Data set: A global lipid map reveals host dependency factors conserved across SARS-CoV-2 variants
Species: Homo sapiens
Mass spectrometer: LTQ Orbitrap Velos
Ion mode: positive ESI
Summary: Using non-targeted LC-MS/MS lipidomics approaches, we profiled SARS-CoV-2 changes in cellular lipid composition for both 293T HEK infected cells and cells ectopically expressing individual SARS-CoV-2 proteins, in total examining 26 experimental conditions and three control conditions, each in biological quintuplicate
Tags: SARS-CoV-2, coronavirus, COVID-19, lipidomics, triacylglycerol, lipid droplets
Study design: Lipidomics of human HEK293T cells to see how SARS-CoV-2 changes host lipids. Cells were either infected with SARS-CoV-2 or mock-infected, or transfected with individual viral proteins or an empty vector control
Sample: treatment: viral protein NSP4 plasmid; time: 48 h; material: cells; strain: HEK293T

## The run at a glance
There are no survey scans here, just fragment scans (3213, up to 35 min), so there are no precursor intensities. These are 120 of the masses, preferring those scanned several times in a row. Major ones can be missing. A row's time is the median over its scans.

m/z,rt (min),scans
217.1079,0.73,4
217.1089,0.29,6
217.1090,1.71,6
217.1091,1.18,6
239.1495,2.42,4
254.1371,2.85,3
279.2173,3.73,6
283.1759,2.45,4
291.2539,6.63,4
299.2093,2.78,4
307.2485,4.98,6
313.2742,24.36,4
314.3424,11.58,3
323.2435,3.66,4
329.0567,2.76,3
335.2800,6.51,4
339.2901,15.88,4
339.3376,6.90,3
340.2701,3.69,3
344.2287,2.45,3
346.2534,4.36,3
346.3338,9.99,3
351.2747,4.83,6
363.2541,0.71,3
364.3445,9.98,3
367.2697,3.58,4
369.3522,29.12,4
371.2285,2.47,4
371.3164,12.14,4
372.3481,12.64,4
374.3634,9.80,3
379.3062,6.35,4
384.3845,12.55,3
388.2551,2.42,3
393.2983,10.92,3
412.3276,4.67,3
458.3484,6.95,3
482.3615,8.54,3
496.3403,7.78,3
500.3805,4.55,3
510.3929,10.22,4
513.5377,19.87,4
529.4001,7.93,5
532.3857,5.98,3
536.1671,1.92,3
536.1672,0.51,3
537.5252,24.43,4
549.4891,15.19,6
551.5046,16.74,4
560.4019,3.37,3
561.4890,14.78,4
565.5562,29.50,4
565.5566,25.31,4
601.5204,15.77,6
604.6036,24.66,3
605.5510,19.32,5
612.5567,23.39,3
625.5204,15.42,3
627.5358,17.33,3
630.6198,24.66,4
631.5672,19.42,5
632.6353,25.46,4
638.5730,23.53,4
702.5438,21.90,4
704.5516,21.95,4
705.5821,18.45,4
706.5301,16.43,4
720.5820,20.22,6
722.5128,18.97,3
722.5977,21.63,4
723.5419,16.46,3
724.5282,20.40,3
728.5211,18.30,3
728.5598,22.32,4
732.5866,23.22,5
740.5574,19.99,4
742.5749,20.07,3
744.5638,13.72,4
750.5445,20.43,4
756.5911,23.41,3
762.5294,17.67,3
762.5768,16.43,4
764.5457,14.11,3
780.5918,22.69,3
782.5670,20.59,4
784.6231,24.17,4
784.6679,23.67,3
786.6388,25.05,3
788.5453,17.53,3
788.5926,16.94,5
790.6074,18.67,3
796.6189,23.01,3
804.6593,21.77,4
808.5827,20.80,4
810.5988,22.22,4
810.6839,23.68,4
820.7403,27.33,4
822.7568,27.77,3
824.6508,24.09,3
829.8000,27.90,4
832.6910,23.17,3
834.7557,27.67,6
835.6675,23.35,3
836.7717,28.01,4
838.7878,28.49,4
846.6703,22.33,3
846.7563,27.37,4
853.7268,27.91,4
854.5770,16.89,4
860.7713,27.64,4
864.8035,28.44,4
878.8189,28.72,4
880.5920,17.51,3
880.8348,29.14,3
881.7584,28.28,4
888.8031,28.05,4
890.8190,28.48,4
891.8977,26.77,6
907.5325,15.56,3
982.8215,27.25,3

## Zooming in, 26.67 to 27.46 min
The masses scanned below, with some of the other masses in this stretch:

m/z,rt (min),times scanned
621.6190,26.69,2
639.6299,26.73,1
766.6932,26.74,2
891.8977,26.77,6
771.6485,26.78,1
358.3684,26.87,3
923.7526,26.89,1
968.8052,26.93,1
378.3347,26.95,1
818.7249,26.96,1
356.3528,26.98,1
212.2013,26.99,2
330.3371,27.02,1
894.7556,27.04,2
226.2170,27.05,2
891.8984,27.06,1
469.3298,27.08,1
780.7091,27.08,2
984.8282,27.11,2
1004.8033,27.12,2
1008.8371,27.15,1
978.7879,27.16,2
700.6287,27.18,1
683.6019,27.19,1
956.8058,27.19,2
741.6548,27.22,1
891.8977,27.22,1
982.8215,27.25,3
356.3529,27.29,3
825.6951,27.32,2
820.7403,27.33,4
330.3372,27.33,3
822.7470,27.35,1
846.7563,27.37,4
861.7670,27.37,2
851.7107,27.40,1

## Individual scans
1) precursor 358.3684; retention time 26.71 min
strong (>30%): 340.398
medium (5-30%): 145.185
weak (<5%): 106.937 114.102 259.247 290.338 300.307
Ion formula C22H48NO2+; adduct and structure open. Some main peaks are unassigned, so the spectrum may be mixed.

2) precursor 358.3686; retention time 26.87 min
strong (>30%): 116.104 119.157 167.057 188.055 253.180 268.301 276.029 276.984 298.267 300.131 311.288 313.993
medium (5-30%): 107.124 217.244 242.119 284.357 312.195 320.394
Ion formula C22H48NO2+; adduct and structure open.

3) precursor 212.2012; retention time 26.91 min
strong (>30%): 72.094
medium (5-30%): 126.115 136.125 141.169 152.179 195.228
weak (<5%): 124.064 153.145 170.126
Tentative composition C13H26NO+.

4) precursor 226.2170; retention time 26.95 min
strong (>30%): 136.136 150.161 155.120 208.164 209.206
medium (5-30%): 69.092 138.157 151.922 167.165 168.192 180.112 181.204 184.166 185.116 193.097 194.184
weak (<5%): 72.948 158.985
Tentative composition C14H28NO+. This scan alone may not settle the call. Some main peaks are unassigned, so the spectrum may be mixed.

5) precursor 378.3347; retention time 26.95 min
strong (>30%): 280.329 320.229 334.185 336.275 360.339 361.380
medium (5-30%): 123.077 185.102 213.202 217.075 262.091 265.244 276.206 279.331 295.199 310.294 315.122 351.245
Ion formula C22H45NNaO2+; adduct and structure open. This ion alone may not settle the call. Some main peaks are unassigned, so the spectrum may be mixed.

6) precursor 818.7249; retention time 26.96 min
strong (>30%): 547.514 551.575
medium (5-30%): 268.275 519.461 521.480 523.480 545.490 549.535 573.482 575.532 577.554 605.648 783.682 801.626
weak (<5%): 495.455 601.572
Ion formula C51H96NO6+; adduct and structure open.

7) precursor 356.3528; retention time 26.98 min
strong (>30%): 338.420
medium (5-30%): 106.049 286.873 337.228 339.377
Ion formula C22H46NO2+; adduct and structure open. Some main peaks are unassigned, so the spectrum may be mixed.

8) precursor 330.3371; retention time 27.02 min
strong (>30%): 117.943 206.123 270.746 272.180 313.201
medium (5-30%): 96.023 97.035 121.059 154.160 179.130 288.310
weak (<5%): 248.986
Tentative composition C20H44NO2+. Some main peaks are unassigned, so the spectrum may be mixed.

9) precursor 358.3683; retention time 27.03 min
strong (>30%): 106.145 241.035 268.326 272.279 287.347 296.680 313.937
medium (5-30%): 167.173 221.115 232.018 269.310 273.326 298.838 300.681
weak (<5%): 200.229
Tentative composition C22H48NO2+. Some main peaks are unassigned, so the spectrum may be mixed.

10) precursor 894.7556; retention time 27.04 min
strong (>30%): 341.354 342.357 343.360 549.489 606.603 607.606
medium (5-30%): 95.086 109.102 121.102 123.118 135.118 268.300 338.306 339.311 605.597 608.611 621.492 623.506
Ion formula C57H100NO6+; adduct and structure open.

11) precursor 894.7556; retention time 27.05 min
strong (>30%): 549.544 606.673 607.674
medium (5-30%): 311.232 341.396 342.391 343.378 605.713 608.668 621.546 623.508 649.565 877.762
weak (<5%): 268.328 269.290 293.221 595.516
Tentative composition C57H100NO6+.

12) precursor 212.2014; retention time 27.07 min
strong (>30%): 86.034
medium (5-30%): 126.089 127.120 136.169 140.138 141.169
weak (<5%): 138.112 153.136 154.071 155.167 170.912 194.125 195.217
Tentative composition C13H26NO+. This scan alone may not settle the call. Some main peaks are unassigned, so the spectrum may be mixed.

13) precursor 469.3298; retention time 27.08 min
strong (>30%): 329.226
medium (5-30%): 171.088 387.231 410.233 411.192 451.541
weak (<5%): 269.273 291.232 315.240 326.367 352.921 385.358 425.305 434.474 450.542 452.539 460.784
Tentative composition C28H46NaO4+. This scan alone may not settle the call.

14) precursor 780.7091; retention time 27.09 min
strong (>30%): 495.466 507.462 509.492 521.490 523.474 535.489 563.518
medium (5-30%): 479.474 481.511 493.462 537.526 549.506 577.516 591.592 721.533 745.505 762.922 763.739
Tentative composition C48H94NO6+.

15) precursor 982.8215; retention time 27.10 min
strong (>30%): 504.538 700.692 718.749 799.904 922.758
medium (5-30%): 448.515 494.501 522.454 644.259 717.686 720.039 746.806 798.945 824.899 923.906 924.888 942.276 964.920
Ion formula C58H113NO8P+; adduct and structure open. This ion alone may not settle the call.

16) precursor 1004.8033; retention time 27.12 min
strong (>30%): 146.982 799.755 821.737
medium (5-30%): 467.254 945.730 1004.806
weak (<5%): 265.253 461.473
Likely formula C58H112NO8P ([M+Na]+, ion C58H112NNaO8P+). Class: Glycerophospholipids.
Peak formulas, by exact mass:
- 1004.806 = precursor
- 945.730 = C55H103NaO8P+
- 467.254 = C23H41NaO6P+
- 146.982 = C2H5NaO4P+

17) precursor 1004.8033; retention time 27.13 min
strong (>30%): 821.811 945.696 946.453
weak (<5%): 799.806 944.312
Ion formula C58H112NNaO8P+; adduct and structure open. This scan alone may not settle the call. Some main peaks are unassigned, so the spectrum may be mixed.

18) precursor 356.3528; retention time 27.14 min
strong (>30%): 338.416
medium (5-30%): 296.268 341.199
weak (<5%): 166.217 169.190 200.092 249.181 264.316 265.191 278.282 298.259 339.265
Ion formula C22H46NO2+; adduct and structure open. Some main peaks are unassigned, so the spectrum may be mixed.

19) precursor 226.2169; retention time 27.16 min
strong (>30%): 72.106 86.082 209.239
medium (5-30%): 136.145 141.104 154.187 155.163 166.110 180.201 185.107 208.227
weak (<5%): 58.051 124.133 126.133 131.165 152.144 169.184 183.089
Tentative composition C14H28NO+. This scan alone may not settle the call. Some main peaks are unassigned, so the spectrum may be mixed.

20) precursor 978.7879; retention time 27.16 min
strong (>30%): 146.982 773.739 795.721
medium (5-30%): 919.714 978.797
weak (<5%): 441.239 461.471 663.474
Tentative composition C65H104NO5+. This ion alone may not settle the call.

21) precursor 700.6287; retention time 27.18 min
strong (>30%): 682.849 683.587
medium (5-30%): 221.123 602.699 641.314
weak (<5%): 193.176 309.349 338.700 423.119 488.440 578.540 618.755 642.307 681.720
Tentative composition C42H86NO4S+. This scan alone may not settle the call.

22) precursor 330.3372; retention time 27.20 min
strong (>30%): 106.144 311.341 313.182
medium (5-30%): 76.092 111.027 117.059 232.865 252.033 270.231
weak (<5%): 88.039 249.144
Likely formula C20H40O2 ([M+NH4]+, ion C20H44NO2+). Some main peaks are unassigned, so the spectrum may be mixed.

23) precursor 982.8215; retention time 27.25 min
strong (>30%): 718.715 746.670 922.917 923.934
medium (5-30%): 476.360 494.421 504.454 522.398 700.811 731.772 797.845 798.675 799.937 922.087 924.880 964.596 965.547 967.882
Ion formula C58H113NO8P+; adduct and structure open. This ion alone may not settle the call.

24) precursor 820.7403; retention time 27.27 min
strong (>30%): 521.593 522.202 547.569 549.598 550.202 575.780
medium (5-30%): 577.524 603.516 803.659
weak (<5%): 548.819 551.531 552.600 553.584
Tentative composition C51H98NO6+. Some main peaks are unassigned, so the spectrum may be mixed.

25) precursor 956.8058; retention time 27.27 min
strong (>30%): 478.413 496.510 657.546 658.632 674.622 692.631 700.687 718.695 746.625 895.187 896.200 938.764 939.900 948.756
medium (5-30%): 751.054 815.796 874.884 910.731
Tentative composition C63H106NO5+. This ion alone may not settle the call.

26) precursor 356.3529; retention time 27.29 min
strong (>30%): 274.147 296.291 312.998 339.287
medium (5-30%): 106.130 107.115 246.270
Ion formula C22H46NO2+; adduct and structure open. Some main peaks are unassigned, so the spectrum may be mixed.

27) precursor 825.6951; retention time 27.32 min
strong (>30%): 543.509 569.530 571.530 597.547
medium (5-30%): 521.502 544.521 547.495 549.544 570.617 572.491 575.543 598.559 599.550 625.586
Likely formula C51H94O6 ([M+Na]+, ion C51H94NaO6+). Class: Glycerolipids. This scan alone may not settle the call.
Peak formulas, by exact mass:
- 597.547 = C37H73O5+
- 575.543 = C38H71O3+
- 571.530 = C35H71O5+
- 547.495 = C32H67O6+

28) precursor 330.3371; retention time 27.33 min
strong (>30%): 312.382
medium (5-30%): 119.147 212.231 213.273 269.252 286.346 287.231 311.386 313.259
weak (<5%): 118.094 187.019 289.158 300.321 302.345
Tentative composition C20H44NO2+. Some main peaks are unassigned, so the spectrum may be mixed.

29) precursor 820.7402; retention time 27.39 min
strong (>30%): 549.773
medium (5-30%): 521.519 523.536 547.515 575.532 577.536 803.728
Appears at about the same time as scan 27, and together they fit one molecule, C51H94O6, as [M+Na]+ there and [M+NH4]+ here. That would make the ion C51H98NO6+.

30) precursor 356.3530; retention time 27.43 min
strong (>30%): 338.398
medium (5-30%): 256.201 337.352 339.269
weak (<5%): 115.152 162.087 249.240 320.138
Ion formula C22H46NO2+; adduct and structure open. Some main peaks are unassigned, so the spectrum may be mixed.

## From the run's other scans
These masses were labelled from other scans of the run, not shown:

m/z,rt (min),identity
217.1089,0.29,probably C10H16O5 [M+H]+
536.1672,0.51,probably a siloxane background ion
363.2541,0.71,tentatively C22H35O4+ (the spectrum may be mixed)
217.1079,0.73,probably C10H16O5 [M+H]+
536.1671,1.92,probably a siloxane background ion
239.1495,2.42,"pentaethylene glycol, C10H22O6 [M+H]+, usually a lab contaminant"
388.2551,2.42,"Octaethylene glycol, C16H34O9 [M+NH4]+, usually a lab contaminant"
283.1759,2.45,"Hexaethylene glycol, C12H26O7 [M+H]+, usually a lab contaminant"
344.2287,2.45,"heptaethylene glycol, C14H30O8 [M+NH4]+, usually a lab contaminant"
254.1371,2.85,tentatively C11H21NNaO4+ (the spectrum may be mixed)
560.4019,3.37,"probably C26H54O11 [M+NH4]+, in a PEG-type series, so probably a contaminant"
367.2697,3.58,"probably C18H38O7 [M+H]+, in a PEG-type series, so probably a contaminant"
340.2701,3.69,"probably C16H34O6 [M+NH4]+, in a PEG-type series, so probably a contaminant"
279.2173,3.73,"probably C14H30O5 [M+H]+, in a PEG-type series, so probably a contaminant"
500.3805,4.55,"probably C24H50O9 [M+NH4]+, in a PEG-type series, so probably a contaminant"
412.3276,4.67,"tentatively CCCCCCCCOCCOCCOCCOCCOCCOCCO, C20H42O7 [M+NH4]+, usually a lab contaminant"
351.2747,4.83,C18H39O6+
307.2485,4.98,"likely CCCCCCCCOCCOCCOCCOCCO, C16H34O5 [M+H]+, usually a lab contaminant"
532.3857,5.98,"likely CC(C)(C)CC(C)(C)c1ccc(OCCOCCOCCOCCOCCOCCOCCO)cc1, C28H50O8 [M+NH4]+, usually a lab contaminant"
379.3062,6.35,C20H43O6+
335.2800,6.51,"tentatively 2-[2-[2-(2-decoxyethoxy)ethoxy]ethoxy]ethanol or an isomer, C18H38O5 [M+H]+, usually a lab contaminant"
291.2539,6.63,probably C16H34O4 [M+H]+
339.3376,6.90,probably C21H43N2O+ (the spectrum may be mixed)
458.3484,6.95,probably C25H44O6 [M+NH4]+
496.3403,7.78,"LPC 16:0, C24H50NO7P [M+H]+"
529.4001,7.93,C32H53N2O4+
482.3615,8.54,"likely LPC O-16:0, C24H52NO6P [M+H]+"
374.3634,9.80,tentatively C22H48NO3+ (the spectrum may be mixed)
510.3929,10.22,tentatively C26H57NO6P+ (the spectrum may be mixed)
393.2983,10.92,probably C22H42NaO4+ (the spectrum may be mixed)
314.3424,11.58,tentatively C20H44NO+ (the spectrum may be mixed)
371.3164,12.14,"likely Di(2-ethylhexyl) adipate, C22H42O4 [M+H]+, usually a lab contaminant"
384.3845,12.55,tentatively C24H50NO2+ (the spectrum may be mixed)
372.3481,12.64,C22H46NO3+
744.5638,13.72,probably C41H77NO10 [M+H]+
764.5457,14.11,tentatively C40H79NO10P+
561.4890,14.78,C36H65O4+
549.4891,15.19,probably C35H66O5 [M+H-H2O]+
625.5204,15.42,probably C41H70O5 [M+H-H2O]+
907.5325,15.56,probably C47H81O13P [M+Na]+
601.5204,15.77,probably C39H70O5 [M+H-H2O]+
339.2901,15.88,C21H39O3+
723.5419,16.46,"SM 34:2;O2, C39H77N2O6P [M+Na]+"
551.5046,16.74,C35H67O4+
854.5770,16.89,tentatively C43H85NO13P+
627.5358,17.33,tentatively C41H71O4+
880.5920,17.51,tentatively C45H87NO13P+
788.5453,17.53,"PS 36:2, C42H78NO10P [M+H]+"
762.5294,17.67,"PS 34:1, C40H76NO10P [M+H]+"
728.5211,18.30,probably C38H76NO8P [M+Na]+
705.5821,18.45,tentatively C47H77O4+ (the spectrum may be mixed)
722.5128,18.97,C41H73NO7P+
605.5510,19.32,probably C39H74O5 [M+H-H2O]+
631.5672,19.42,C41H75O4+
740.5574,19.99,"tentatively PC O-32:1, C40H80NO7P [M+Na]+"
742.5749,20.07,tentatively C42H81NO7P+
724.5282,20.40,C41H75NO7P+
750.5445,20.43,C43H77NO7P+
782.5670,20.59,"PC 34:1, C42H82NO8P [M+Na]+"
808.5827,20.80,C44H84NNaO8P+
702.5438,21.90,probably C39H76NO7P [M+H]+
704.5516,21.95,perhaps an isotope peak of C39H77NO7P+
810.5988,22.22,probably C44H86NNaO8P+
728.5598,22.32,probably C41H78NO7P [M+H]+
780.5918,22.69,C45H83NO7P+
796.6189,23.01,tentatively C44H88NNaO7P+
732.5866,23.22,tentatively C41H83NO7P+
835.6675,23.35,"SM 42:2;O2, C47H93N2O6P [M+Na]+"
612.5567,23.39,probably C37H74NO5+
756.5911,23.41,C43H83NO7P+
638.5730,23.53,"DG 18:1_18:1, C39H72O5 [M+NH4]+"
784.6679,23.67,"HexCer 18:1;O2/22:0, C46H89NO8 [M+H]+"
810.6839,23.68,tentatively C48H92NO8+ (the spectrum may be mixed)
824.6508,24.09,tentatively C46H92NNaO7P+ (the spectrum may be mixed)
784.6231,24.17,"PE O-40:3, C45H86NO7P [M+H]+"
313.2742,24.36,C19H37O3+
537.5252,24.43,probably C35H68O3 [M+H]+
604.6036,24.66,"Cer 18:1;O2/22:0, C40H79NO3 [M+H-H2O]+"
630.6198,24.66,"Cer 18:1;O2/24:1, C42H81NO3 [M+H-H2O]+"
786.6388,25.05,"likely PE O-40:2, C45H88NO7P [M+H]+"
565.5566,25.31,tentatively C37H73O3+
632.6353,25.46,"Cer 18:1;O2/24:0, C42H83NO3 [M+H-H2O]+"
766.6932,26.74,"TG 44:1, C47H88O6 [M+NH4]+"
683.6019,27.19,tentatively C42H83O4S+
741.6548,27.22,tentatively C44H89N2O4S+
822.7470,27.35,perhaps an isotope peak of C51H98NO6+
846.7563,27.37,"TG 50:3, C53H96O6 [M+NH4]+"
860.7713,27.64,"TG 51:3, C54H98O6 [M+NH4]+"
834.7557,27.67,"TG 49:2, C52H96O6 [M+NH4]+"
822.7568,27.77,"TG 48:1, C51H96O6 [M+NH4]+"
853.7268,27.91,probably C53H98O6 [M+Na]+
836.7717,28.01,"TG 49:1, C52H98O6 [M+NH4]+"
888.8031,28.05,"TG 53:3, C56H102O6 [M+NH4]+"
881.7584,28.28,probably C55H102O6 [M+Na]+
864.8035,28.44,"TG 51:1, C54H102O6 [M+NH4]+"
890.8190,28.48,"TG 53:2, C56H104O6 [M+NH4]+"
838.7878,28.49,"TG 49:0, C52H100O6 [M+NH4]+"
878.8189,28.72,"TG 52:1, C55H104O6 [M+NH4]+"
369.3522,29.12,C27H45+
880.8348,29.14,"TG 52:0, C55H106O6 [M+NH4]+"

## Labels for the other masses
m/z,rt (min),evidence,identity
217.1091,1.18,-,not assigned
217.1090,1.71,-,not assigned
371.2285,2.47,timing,"probably [M+H]+ of the molecule that gives 388.2551 (Octaethylene glycol), usually a lab contaminant"
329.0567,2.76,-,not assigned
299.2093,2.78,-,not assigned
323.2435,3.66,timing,"probably [M+H]+ of the molecule that gives 340.2701 (C16H34O6), in a PEG-type series, so probably a contaminant"
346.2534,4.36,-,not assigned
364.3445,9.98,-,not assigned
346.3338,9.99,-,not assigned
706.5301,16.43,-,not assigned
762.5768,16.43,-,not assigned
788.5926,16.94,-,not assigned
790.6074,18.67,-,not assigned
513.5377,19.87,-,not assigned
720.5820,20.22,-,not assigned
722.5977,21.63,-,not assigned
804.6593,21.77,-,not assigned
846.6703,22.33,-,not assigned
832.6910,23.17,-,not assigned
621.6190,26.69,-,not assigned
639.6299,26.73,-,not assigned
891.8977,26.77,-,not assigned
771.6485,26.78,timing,probably [M+Na]+ of the molecule that gives 766.6932 (TG 44:1)
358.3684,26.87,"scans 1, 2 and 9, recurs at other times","probably C22H48NO2+ (the spectrum may be mixed) (perhaps background, or a peak's tail)"
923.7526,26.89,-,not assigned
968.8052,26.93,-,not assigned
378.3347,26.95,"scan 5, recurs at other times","probably C22H45NNaO2+ (the spectrum may be mixed) (perhaps background, or a peak's tail)"
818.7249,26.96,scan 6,probably C51H96NO6+
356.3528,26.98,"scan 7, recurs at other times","probably C22H46NO2+ (the spectrum may be mixed) (perhaps background, or a peak's tail)"
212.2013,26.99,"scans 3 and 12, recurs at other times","tentatively C13H26NO+ (perhaps background, or a peak's tail)"
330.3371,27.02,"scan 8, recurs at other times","tentatively C20H44NO2+ (the spectrum may be mixed) (perhaps background, or a peak's tail)"
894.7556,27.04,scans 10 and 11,probably C57H100NO6+
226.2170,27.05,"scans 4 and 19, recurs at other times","tentatively C14H28NO+ (the spectrum may be mixed) (perhaps background, or a peak's tail)"
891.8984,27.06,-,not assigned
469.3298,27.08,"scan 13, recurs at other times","tentatively C28H46NaO4+ (perhaps background, or a peak's tail)"
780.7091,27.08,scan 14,tentatively C48H94NO6+
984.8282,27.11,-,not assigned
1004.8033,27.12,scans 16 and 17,probably C58H112NO8P [M+Na]+
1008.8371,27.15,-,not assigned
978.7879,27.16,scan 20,tentatively C65H104NO5+
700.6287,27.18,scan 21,tentatively C42H86NO4S+
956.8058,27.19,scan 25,tentatively C63H106NO5+
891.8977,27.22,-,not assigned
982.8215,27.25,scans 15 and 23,probably C58H113NO8P+
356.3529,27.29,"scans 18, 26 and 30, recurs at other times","probably C22H46NO2+ (the spectrum may be mixed) (perhaps background, or a peak's tail)"
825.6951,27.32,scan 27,probably C51H94O6 [M+Na]+
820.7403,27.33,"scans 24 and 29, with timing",probably [M+NH4]+ of the molecule that gives 825.6951 (C51H94O6)
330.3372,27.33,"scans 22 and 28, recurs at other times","probably C20H40O2 [M+NH4]+ (the spectrum may be mixed) (perhaps background, or a peak's tail)"
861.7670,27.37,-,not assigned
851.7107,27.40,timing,probably [M+Na]+ of the molecule that gives 846.7563 (TG 50:3)
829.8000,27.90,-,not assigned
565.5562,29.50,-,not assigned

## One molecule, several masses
- At 2.42 min, 2 masses probably come from one molecule, Octaethylene glycol (C16H34O9), usually a lab contaminant: 388.2551 [M+NH4]+ and 371.2285 [M+H]+.
- At 3.69 min, 2 masses probably come from one molecule, C16H34O6, in a PEG-type series, so probably a contaminant: 340.2701 [M+NH4]+ and 323.2435 [M+H]+.
- At 26.74 min, 2 masses probably come from one molecule, TG 44:1 (C47H88O6): 766.6932 [M+NH4]+ and 771.6485 [M+Na]+.
- At 27.32 min, 2 masses probably come from one molecule, C51H94O6: 825.6951 [M+Na]+ and 820.7403 [M+NH4]+.
- At 27.37 min, 2 masses probably come from one molecule, TG 50:3 (C53H96O6): 846.7563 [M+NH4]+ and 851.7107 [M+Na]+.